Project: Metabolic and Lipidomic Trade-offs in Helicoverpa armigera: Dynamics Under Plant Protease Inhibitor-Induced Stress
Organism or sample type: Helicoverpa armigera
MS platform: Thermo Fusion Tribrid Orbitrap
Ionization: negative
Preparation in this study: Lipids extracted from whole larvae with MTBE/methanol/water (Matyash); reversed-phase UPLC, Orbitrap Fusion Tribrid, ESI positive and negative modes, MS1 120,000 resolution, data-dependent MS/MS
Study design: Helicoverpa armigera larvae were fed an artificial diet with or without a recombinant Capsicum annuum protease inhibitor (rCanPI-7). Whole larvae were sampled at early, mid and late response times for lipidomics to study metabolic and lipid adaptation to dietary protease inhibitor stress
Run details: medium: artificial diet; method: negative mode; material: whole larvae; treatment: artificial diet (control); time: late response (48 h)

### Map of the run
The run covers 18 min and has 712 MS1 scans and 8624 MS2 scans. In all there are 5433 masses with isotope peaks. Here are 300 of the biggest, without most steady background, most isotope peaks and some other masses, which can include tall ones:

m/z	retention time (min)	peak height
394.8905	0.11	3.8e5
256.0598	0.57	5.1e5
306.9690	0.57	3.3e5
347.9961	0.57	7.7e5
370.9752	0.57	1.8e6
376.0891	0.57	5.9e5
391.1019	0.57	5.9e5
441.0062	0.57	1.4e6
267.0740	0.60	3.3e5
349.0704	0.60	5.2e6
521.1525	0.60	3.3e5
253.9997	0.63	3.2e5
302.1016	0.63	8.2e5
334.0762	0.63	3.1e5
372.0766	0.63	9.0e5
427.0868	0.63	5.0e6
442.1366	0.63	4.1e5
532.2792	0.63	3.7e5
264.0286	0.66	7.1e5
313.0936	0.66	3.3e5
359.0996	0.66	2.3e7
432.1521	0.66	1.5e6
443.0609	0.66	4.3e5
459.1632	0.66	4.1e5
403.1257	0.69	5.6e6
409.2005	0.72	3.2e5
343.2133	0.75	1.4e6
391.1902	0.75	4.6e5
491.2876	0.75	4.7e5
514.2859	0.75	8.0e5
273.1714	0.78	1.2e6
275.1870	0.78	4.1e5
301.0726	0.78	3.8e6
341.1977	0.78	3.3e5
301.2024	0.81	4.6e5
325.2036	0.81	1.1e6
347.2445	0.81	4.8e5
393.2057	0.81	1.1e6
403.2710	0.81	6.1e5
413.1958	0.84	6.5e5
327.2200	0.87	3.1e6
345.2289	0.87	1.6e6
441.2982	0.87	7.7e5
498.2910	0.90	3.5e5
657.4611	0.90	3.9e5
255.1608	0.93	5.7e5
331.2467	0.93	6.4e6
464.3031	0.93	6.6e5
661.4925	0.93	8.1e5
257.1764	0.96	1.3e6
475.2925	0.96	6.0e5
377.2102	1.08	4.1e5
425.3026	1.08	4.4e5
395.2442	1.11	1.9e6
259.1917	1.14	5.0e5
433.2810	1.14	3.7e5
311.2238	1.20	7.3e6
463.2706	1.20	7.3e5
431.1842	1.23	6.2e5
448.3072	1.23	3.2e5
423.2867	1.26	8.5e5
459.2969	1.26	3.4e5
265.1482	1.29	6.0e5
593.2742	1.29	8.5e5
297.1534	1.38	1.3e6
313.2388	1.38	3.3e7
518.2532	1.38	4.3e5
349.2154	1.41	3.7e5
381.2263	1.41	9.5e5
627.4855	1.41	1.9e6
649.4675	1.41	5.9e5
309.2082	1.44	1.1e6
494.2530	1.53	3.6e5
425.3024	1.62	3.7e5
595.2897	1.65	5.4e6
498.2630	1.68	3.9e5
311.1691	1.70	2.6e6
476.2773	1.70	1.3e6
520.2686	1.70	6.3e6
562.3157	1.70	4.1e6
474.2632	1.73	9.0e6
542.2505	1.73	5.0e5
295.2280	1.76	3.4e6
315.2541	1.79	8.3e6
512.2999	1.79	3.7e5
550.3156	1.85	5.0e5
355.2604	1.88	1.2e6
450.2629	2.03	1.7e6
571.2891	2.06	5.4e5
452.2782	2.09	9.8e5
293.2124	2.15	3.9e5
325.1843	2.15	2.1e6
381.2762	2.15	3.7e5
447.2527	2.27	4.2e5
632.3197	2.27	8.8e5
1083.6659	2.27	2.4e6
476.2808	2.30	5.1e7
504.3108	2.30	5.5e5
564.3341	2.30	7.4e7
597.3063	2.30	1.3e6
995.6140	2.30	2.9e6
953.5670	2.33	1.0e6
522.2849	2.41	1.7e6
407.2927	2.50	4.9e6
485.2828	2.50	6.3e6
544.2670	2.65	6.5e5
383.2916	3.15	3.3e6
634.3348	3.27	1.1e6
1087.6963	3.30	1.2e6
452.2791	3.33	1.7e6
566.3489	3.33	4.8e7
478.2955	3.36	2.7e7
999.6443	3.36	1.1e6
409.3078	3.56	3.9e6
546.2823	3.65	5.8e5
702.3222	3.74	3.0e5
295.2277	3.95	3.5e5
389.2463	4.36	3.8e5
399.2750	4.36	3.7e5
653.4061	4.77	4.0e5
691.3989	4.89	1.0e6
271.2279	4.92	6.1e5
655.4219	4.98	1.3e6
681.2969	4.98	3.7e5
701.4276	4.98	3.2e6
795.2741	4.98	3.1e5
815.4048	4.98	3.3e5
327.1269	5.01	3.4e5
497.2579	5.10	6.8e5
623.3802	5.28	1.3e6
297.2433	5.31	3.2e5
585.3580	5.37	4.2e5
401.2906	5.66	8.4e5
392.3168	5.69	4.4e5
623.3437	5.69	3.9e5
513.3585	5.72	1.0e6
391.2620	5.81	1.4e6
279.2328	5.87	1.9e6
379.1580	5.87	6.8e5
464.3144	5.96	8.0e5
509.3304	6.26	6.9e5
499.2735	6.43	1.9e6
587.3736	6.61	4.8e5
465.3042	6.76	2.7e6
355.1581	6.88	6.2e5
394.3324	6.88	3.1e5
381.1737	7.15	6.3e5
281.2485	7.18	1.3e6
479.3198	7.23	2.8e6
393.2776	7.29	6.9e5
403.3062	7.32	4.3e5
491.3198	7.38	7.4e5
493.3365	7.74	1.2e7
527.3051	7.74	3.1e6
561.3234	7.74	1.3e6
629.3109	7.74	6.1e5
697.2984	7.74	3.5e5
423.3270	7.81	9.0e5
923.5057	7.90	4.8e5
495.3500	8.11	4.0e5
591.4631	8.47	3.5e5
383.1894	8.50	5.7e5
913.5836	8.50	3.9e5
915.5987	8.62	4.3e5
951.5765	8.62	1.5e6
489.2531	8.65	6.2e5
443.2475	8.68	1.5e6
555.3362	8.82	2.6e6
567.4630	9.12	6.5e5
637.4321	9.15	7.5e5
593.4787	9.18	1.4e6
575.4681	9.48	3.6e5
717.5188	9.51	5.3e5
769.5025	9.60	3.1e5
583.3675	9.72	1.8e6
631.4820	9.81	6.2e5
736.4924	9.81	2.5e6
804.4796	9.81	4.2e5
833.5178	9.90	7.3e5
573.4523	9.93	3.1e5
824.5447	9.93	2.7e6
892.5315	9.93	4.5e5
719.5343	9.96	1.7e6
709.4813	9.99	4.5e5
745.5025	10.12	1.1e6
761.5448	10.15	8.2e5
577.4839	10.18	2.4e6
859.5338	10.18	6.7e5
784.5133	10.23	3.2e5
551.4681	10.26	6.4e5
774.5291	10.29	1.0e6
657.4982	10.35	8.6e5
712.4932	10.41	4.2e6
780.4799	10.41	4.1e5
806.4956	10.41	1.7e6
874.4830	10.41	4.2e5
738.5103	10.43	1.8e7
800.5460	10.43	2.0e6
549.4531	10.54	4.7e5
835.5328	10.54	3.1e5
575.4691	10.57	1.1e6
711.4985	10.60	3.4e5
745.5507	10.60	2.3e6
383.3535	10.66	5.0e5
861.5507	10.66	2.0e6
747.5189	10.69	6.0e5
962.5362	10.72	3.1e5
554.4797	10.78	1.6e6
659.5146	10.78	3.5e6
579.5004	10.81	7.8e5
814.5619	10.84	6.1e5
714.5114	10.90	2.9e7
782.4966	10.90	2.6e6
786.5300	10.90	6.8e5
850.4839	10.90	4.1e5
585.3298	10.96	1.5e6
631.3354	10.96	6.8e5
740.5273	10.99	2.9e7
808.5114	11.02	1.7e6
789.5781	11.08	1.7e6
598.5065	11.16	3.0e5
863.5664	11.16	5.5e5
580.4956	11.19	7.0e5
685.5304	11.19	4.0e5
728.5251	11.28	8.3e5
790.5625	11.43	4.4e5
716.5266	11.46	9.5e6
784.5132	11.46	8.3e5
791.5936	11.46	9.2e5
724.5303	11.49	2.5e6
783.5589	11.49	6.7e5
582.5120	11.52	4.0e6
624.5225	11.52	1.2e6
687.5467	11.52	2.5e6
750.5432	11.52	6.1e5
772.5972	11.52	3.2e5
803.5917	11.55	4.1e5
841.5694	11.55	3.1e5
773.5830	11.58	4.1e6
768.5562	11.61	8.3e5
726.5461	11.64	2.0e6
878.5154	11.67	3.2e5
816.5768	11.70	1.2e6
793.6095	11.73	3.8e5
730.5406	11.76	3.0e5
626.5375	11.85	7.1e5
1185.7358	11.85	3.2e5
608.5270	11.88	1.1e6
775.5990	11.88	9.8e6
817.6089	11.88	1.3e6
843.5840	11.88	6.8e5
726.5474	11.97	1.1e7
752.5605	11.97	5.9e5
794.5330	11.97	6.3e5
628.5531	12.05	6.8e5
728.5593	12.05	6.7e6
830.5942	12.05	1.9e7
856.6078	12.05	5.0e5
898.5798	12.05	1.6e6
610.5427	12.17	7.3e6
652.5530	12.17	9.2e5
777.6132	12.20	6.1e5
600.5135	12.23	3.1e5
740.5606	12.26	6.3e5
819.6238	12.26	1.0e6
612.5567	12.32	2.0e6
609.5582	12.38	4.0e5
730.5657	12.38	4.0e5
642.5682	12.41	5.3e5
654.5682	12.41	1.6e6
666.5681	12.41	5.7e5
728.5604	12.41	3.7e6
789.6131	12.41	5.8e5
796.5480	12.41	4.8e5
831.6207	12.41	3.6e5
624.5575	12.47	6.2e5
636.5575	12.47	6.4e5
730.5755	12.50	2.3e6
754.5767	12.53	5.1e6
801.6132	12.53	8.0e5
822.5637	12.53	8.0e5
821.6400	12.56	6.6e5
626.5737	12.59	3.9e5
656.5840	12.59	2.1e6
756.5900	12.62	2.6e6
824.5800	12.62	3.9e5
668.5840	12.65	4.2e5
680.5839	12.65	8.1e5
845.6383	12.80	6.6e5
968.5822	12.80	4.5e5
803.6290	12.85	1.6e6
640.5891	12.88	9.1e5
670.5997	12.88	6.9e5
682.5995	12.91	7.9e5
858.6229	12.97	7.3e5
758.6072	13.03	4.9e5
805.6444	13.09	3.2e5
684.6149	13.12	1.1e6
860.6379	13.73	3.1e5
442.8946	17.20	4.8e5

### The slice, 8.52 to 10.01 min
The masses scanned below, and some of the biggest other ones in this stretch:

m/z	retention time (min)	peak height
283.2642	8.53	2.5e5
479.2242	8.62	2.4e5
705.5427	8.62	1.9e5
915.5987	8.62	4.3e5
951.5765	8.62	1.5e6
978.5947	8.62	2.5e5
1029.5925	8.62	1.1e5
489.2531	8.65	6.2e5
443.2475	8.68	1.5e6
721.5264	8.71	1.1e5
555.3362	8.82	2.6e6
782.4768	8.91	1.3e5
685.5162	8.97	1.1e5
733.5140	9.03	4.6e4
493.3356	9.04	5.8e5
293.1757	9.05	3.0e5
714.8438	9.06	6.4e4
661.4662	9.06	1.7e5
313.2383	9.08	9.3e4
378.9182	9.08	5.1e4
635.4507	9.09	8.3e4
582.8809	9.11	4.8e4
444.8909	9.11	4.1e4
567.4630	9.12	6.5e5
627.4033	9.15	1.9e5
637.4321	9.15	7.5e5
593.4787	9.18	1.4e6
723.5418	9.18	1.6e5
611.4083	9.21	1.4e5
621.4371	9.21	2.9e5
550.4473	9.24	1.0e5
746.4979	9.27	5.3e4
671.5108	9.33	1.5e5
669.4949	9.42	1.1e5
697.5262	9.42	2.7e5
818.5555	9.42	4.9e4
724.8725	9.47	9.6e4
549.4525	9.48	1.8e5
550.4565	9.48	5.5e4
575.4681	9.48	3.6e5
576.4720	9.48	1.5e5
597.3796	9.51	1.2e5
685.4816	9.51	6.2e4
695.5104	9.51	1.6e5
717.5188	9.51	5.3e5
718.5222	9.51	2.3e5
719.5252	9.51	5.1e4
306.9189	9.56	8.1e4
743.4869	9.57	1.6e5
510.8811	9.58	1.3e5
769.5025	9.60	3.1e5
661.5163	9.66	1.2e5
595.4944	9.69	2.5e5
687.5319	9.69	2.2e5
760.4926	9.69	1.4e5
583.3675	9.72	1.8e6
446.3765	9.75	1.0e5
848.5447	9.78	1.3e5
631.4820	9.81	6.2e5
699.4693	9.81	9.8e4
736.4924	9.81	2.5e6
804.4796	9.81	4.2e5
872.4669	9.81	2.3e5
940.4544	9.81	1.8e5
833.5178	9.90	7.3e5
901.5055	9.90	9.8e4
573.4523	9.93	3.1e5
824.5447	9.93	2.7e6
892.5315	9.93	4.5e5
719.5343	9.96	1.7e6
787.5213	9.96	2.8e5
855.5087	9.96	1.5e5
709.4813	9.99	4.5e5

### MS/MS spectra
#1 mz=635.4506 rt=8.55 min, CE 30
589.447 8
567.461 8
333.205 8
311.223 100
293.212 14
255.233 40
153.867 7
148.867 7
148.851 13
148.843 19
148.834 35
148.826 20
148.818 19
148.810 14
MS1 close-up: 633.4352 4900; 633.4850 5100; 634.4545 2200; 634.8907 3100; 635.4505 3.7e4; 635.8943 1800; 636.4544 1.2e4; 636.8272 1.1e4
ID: Best ion formula, uncertain: C35H64NaO8-. This ion alone may not settle the call. Confidence 0.87.
Annotated peaks: 255.233 = C16H31O2- | 293.212 = C18H29O3- | 311.223 = C18H31O4- | 589.447 = C34H62NaO6- (loss of CH2O2)

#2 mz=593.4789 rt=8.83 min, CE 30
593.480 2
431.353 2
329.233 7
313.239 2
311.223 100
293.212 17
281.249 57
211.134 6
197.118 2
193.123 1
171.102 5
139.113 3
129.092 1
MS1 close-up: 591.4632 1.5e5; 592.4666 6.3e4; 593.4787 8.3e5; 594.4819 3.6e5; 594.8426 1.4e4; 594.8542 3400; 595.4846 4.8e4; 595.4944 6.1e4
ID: Composition C36H65O6-; not identified further. Confidence 1.00.
Annotated peaks: 171.102 = C9H15O3- | 211.134 = C12H19O3- | 281.249 = C18H33O2- | 293.212 = C18H29O3- | 311.223 = C18H31O4- | 329.233 = C18H33O5- | 593.480 = C36H65O6- (precursor)

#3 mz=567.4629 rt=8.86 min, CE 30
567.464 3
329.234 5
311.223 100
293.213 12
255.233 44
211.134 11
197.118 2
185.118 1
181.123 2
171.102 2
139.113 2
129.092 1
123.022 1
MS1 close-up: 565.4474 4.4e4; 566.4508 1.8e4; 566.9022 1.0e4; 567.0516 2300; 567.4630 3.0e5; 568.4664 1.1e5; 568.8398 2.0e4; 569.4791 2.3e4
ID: Composition C34H63O6-; not identified further. Confidence 0.99.
Annotated peaks: 211.134 = C12H19O3- | 255.233 = C16H31O2- | 293.213 = C18H29O3- | 311.223 = C18H31O4- | 329.234 = C18H33O5- | 567.464 = C34H63O6- (precursor)

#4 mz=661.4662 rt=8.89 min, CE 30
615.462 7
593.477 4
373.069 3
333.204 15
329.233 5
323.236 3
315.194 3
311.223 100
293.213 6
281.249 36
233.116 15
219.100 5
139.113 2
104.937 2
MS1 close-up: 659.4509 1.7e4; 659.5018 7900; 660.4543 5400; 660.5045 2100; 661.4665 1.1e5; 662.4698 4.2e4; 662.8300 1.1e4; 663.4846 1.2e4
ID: Composition C37H66NaO8-; not identified further. Confidence 0.96. Class: Fatty Acyls. This ion alone may not settle the call.
Annotated peaks: 219.100 = C11H16NaO3- | 233.116 = C12H18NaO3- | 281.249 = C18H33O2- | 293.213 = C18H29O3- | 311.223 = C18H31O4- | 329.233 = C18H33O5- | 333.204 = C18H30NaO4- | 615.462 = C36H64NaO6- (loss of CH2O2)

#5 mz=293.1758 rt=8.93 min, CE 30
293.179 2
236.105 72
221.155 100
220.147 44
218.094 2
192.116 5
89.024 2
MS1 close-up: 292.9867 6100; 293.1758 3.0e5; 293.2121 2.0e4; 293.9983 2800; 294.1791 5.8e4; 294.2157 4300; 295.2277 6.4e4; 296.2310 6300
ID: Formula only (level 4): ion C17H25O4-; adduct uncertain.
Annotated peaks: 220.147 = C14H20O2-• | 221.155 = C14H21O2- (loss of C3H4O2) | 236.105 = C13H16O4-• | 293.179 = C17H25O4- (precursor)

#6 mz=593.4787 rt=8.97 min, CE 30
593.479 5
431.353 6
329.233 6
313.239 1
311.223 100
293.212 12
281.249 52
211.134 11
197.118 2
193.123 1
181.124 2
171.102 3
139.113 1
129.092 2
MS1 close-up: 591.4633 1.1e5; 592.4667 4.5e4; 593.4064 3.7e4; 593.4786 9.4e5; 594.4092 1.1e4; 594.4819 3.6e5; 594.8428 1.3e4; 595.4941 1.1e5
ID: Composition C36H65O6-; not identified further. Confidence 1.00.
Annotated peaks: 211.134 = C12H19O3- | 281.249 = C18H33O2- | 293.212 = C18H29O3- | 311.223 = C18H31O4- | 329.233 = C18H33O5- | 431.353 = C28H47O3- | 593.479 = C36H65O6- (precursor)

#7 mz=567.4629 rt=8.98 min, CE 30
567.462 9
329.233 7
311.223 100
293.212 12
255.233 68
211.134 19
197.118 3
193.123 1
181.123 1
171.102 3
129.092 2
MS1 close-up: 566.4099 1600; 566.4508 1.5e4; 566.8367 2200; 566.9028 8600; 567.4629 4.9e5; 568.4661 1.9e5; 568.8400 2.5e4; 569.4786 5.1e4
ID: Composition C34H63O6-; not identified further. Confidence 0.99.
Annotated peaks: 211.134 = C12H19O3- | 255.233 = C16H31O2- | 293.212 = C18H29O3- | 311.223 = C18H31O4- | 329.233 = C18H33O5- | 567.462 = C34H63O6- (precursor)

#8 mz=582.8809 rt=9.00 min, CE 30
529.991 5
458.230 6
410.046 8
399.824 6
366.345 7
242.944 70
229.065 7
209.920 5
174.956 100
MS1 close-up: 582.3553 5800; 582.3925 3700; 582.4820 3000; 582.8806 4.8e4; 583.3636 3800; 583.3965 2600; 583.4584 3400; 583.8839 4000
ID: Likely inorganic or metal-containing ion. This scan alone may not settle the call. Confidence 0.78.

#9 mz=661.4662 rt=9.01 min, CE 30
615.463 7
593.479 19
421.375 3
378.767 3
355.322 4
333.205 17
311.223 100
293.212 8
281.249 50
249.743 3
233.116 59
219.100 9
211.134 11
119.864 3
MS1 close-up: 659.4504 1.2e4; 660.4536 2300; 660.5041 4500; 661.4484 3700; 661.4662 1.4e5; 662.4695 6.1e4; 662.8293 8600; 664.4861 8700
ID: Composition C37H66NaO8-; not identified further. This ion alone may not settle the call. Confidence 0.97.
Annotated peaks: 211.134 = C12H19O3- | 219.100 = C11H16NaO3- | 233.116 = C12H18NaO3- | 281.249 = C18H33O2- | 293.212 = C18H29O3- | 311.223 = C18H31O4- | 355.322 = C22H43O3- | 615.463 = C36H64NaO6- (loss of CH2O2)

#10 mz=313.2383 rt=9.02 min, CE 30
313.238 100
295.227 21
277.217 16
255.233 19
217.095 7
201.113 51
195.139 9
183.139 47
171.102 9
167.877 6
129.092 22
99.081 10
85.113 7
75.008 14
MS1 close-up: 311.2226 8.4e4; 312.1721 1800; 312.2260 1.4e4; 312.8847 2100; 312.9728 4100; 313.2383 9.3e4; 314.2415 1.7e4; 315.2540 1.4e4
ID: Composition C18H33O4-; not identified further. May be an in-source fragment. Confidence 1.00.
Annotated peaks: 75.008 = C2H3O3- | 99.081 = C6H11O- | 129.092 = C7H13O2- | 171.102 = C9H15O3- | 183.139 = C11H19O2- | 195.139 = C12H19O2- | 201.113 = C10H17O4- | 255.233 = C16H31O2- (loss of C2H2O2) | 277.217 = C18H29O2- (loss of 2 H2O) | 295.227 = C18H31O3- (loss of H2O) | 313.238 = C18H33O4- (precursor)

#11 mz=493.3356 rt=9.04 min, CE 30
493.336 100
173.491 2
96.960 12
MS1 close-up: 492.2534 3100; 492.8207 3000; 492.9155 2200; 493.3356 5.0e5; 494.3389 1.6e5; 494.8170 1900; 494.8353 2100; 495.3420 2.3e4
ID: Tentatively beta-Sitosteryl sulfate, CCC(CCC(C)C1CCC2C3CC=C4CC(OS(=O)(=O)O)CCC4(C)C3CCC12C)C(C)C or a related isomer (C29H50O4S, [M-H]-). This scan alone may not settle the call. Confidence 0.59.
Annotated peaks: 96.960 = HO4S- | 493.336 = C29H49O4S- (precursor)
Structure candidates for C29H50O4S [M-H]-, most likely first: 23% beta-Sitosteryl sulfate, CCC(CCC(C)C1CCC2C3CC=C4CC(OS(=O)(=O)O)CCC4(C)C3CCC12C)C(C)C | 13% CCC(CCC(C)C1CCC2C3=CCC4CC(OS(=O)(=O)O)CCC4(C)C3CCC21C)C(C)C | 8% CC(C)CCCC(C)C1CCC2(C)C3CC=C4CC(OS(=O)(=O)O)CCC4(C)C3(C)CCC12C | 5% CCC(CCC(C)C1CCC2C3C=CC4CC(OS(=O)(=O)O)CCC4(C)C3CCC12C)C(C)C | 51% something else

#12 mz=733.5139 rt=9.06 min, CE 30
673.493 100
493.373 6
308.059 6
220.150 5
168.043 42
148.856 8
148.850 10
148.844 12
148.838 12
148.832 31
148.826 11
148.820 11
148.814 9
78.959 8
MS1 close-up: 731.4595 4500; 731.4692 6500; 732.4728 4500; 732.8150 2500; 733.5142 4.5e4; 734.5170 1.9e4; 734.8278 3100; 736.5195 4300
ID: Best ion formula, uncertain: C38H74N2O9P-. Confidence 0.71.
Annotated peaks: 78.959 = O3P- | 168.043 = C4H11NO4P- | 673.493 = C36H70N2O7P- (loss of C2H4O2)

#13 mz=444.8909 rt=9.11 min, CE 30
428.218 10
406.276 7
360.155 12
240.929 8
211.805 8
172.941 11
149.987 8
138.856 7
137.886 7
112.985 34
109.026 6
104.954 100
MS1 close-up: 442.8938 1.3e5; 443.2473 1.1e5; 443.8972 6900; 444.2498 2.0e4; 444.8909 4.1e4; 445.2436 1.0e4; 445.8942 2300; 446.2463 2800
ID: Likely inorganic or metal-containing ion. Confidence 0.80.

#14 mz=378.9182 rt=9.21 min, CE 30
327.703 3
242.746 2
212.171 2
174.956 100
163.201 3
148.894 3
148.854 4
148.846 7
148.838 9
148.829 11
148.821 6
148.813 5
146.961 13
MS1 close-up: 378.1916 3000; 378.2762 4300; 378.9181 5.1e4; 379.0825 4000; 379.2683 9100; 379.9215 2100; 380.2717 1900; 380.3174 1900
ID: Likely inorganic or metal-containing ion. Confidence 0.80.

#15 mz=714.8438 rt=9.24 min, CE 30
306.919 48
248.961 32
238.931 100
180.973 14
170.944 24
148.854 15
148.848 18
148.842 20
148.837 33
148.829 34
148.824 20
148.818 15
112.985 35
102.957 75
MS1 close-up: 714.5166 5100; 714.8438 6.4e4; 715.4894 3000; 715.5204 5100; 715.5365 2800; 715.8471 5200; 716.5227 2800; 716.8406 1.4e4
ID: Probably not a sample metabolite as such: salt cluster ion, C10H10O20ClNa10-. Confidence 0.77.

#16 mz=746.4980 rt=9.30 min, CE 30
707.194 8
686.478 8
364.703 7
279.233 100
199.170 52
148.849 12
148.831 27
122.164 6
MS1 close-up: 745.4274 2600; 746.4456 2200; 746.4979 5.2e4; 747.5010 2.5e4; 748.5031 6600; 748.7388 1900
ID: Fragments are those of a phosphatidylcholine. Mass fits PC 12:0_18:2, C38H72NO8P, as [M+HCOO]-. Double-bond positions are not determined.
Annotated peaks: 199.170 = C12H23O2- | 279.233 = C18H31O2- | 686.478 = C37H69NO8P- (loss of C2H4O2)

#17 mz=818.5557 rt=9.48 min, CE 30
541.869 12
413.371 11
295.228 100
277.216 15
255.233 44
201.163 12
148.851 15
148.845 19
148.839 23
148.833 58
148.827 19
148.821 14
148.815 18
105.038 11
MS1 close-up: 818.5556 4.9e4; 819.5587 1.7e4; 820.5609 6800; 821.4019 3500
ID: Probably PC 34:2;O, C42H80NO9P, as [M+HCOO]-.

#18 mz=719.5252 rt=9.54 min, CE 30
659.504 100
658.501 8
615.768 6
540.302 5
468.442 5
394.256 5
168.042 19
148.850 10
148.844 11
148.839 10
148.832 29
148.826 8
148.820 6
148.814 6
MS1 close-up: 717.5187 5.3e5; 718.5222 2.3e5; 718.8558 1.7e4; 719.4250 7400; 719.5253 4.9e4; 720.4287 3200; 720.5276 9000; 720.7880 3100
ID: Best ion formula, uncertain: C41H71N2O8-. This ion alone may not settle the call. Confidence 0.51.
Annotated peaks: 168.042 = C8H8O4-• | 468.442 = C29H58NO3- | 658.501 = C40H68NO6- (loss of CH3NO2) | 659.504 = C39H67N2O6- (loss of C2H4O2)

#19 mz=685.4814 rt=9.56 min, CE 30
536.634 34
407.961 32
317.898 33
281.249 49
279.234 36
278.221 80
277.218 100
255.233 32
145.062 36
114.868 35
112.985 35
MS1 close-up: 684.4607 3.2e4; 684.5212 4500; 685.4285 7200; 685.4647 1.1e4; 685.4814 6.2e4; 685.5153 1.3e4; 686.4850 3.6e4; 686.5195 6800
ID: [M-H]- of C38H71O8P; probably CCCCCC=CCC=CCCCCCCCC(=O)OC(COC(=O)CCCCCCCCCCCCCCC)COP(=O)(O)OC or a near isomer.

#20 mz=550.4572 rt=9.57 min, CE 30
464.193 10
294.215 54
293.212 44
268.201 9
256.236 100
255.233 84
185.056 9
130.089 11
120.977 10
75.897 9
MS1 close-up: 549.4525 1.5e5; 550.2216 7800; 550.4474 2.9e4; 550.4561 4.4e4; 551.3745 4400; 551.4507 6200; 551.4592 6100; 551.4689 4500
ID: Composition C34H61O5-; not identified further. What was isolated is the M+1 isotope of that ion.

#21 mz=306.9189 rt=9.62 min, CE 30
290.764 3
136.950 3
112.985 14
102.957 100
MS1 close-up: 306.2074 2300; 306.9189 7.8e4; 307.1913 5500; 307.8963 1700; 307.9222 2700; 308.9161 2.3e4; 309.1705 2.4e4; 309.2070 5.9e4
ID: Likely inorganic or metal-containing ion. Confidence 0.65.

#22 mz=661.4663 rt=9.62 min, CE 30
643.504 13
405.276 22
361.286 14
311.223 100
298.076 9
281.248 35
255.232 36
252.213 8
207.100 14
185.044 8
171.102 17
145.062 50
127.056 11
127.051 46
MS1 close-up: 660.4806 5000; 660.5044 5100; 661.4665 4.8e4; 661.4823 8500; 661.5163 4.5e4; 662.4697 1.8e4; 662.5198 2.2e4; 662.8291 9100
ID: Best ion formula, uncertain: C37H66NaO8-. This ion alone may not settle the call. Confidence 0.82. The spectrum may be mixed.
Annotated peaks: 127.056 = C10H7- | 171.102 = C9H15O3- | 185.044 = C6H10NaO5- | 207.100 = C10H16NaO3- | 255.232 = C16H31O2- | 311.223 = C18H31O4-

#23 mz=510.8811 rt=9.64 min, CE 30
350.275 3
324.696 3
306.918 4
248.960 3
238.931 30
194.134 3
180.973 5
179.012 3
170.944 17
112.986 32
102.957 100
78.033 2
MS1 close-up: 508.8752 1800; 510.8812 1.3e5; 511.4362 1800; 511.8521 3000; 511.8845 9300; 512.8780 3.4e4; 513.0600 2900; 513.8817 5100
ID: Likely inorganic or metal-containing ion. Confidence 0.80.

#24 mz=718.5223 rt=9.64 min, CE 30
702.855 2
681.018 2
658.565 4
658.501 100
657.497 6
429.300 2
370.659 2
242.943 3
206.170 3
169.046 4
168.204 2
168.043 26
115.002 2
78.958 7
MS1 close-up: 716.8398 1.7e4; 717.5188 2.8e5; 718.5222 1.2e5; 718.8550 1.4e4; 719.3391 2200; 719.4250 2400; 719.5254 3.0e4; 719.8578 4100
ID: Best ion formula, uncertain: C38H74N2O8P-. What was isolated is the M+1 isotope of that ion. Confidence 0.77.

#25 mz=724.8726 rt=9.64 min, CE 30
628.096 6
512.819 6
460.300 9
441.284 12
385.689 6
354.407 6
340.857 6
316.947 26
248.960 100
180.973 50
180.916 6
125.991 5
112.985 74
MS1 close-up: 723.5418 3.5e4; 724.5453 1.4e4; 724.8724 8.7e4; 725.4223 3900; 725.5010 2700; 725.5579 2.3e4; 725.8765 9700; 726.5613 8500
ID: Probably not a sample metabolite as such: salt cluster ion, C11H7O18F6Na8-. Confidence 0.87.

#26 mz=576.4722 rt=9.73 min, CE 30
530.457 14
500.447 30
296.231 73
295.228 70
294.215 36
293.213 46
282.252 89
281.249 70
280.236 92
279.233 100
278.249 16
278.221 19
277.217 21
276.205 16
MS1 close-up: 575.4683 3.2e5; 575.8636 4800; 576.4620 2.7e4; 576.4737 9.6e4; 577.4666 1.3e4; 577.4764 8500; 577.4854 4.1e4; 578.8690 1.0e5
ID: C36H63O5-; most likely C36H64O5 as [M-H]-. No structure assigned. What was isolated is the M+1 isotope of that ion. Confidence 0.91.

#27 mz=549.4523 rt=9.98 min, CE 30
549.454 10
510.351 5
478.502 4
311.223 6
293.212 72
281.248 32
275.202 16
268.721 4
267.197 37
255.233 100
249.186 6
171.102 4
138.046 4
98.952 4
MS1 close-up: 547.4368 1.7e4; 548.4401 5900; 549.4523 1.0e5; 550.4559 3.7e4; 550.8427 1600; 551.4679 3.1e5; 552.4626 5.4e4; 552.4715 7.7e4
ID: Composition C34H61O5-; not identified further. Confidence 1.00.
Annotated peaks: 171.102 = C9H15O3- | 249.186 = C16H25O2- | 255.233 = C16H31O2- | 267.197 = C16H27O3- | 275.202 = C18H27O2- | 281.248 = C18H33O2- | 293.212 = C18H29O3- | 311.223 = C18H31O4- | 549.454 = C34H61O5- (precursor)

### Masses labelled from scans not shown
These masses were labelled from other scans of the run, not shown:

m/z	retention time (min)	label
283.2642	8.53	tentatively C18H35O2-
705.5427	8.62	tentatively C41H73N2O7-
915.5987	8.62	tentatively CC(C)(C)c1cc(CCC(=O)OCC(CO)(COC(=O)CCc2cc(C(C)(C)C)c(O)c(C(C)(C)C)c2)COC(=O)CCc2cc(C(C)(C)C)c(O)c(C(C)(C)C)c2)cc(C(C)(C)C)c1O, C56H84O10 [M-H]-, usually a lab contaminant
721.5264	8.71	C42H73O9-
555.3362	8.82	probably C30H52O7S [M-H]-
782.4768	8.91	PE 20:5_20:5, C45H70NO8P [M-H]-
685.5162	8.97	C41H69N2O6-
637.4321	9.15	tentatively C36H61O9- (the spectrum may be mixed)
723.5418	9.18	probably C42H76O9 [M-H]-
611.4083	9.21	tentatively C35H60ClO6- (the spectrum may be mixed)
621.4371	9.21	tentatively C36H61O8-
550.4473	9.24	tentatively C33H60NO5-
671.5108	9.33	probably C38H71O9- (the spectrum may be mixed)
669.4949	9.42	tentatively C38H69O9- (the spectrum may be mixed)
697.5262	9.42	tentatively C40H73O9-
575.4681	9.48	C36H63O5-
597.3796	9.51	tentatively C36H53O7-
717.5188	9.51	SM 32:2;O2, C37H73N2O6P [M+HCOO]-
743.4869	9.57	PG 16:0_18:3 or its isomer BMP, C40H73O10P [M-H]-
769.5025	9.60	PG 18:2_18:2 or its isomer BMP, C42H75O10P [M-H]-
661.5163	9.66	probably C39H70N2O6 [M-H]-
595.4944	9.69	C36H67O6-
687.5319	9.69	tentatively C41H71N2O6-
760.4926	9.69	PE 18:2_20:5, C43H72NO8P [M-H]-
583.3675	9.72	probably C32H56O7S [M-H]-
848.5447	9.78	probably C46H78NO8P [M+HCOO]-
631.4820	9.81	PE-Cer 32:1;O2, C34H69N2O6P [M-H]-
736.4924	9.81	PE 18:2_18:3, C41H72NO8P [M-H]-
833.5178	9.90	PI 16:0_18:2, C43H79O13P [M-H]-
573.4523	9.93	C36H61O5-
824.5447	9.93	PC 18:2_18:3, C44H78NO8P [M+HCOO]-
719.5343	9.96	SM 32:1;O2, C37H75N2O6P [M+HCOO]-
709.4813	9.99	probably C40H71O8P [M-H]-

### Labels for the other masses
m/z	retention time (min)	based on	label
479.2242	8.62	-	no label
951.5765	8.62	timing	probably [M+Cl]- of the molecule that gives 915.5987 (C56H84O10), usually a lab contaminant
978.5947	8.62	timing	probably [M+NO3]- of the molecule that gives 915.5987 (C56H84O10), usually a lab contaminant
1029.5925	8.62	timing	probably [M+CF3COO]- of the molecule that gives 915.5987 (C56H84O10), usually a lab contaminant
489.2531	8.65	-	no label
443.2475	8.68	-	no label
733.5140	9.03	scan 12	tentatively C38H74N2O9P-
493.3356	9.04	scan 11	tentatively beta-Sitosteryl sulfate or an isomer, C29H50O4S [M-H]-
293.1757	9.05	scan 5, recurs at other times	C17H25O4- (perhaps background, or a peak's tail)
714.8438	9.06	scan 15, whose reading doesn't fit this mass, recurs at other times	no label (perhaps background, or a peak's tail)
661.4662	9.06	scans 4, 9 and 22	probably C37H66NaO8-
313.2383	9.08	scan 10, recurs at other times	C18H33O4- (perhaps background, or a peak's tail)
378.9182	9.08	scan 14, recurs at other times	probably an inorganic or metal-containing ion (perhaps background, or a peak's tail)
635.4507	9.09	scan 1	tentatively C35H64NaO8-
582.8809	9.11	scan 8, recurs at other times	probably an inorganic or metal-containing ion (perhaps background, or a peak's tail)
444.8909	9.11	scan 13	probably an inorganic or metal-containing ion
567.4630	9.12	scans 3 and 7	C34H63O6-
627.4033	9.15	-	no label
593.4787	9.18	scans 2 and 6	C36H65O6-
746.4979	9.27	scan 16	PC 12:0_18:2, C38H72NO8P [M+HCOO]-
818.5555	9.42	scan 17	likely PC 34:2;O, C42H80NO9P [M+HCOO]-
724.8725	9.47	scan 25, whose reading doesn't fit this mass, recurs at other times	no label (perhaps background, or a peak's tail)
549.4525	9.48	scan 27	C34H61O5-
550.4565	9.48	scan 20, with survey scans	probably an isotope peak of 549.4525
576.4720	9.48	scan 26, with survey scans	probably an isotope peak of 575.4681
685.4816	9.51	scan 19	likely CCCCCC=CCC=CCCCCCCCC(=O)OC(COC(=O)CCCCCCCCCCCCCCC)COP(=O)(O)OC or an isomer, C38H71O8P [M-H]-
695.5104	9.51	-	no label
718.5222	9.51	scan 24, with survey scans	probably an isotope peak of 717.5188
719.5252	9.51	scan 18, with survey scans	probably an isotope peak of 717.5188, and not the ion that its scan alone suggests
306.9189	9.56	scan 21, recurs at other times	probably an inorganic or metal-containing ion (perhaps background, or a peak's tail)
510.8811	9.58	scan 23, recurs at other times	probably an inorganic or metal-containing ion (perhaps background, or a peak's tail)
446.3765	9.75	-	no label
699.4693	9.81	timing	probably [M-H+HCOONa]- of the molecule that gives 631.4820 (PE-Cer 32:1;O2)
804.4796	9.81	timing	probably [M-H+HCOONa]- of the molecule that gives 736.4924 (PE 18:2_18:3)
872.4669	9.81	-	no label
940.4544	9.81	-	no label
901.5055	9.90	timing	probably [M-H+HCOONa]- of the molecule that gives 833.5178 (PI 16:0_18:2)
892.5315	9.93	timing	probably [M+HCOO+HCOONa]- of the molecule that gives 824.5447 (PC 18:2_18:3)
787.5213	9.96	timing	probably [M+HCOO+HCOONa]- of the molecule that gives 719.5343 (SM 32:1;O2)
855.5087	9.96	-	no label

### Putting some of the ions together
- At 8.62 min, 4 masses probably come from one molecule, tentatively CC(C)(C)c1cc(CCC(=O)OCC(CO)(COC(=O)CCc2cc(C(C)(C)C)c(O)c(C(C)(C)C)c2)COC(=O)CCc2cc(C(C)(C)C)c(O)c(C(C)(C)C)c2)cc(C(C)(C)C)c1O (C56H84O10), usually a lab contaminant: 915.5987 [M-H]-, 951.5765 [M+Cl]-, 978.5947 [M+NO3]- and 1029.5925 [M+CF3COO]-.
- At 9.81 min, 2 masses probably come from one molecule, PE 18:2_18:3 (C41H72NO8P): 736.4924 [M-H]- and 804.4796 [M-H+HCOONa]-.
- At 9.81 min, 2 masses probably come from one molecule, PE-Cer 32:1;O2 (C34H69N2O6P): 631.4820 [M-H]- and 699.4693 [M-H+HCOONa]-.
- At 9.90 min, 2 masses probably come from one molecule, PI 16:0_18:2 (C43H79O13P): 833.5178 [M-H]- and 901.5055 [M-H+HCOONa]-.
- At 9.93 min, 2 masses probably come from one molecule, PC 18:2_18:3 (C44H78NO8P): 824.5447 [M+HCOO]- and 892.5315 [M+HCOO+HCOONa]-.
- At 9.96 min, 2 masses probably come from one molecule, SM 32:1;O2 (C37H75N2O6P): 719.5343 [M+HCOO]- and 787.5213 [M+HCOO+HCOONa]-.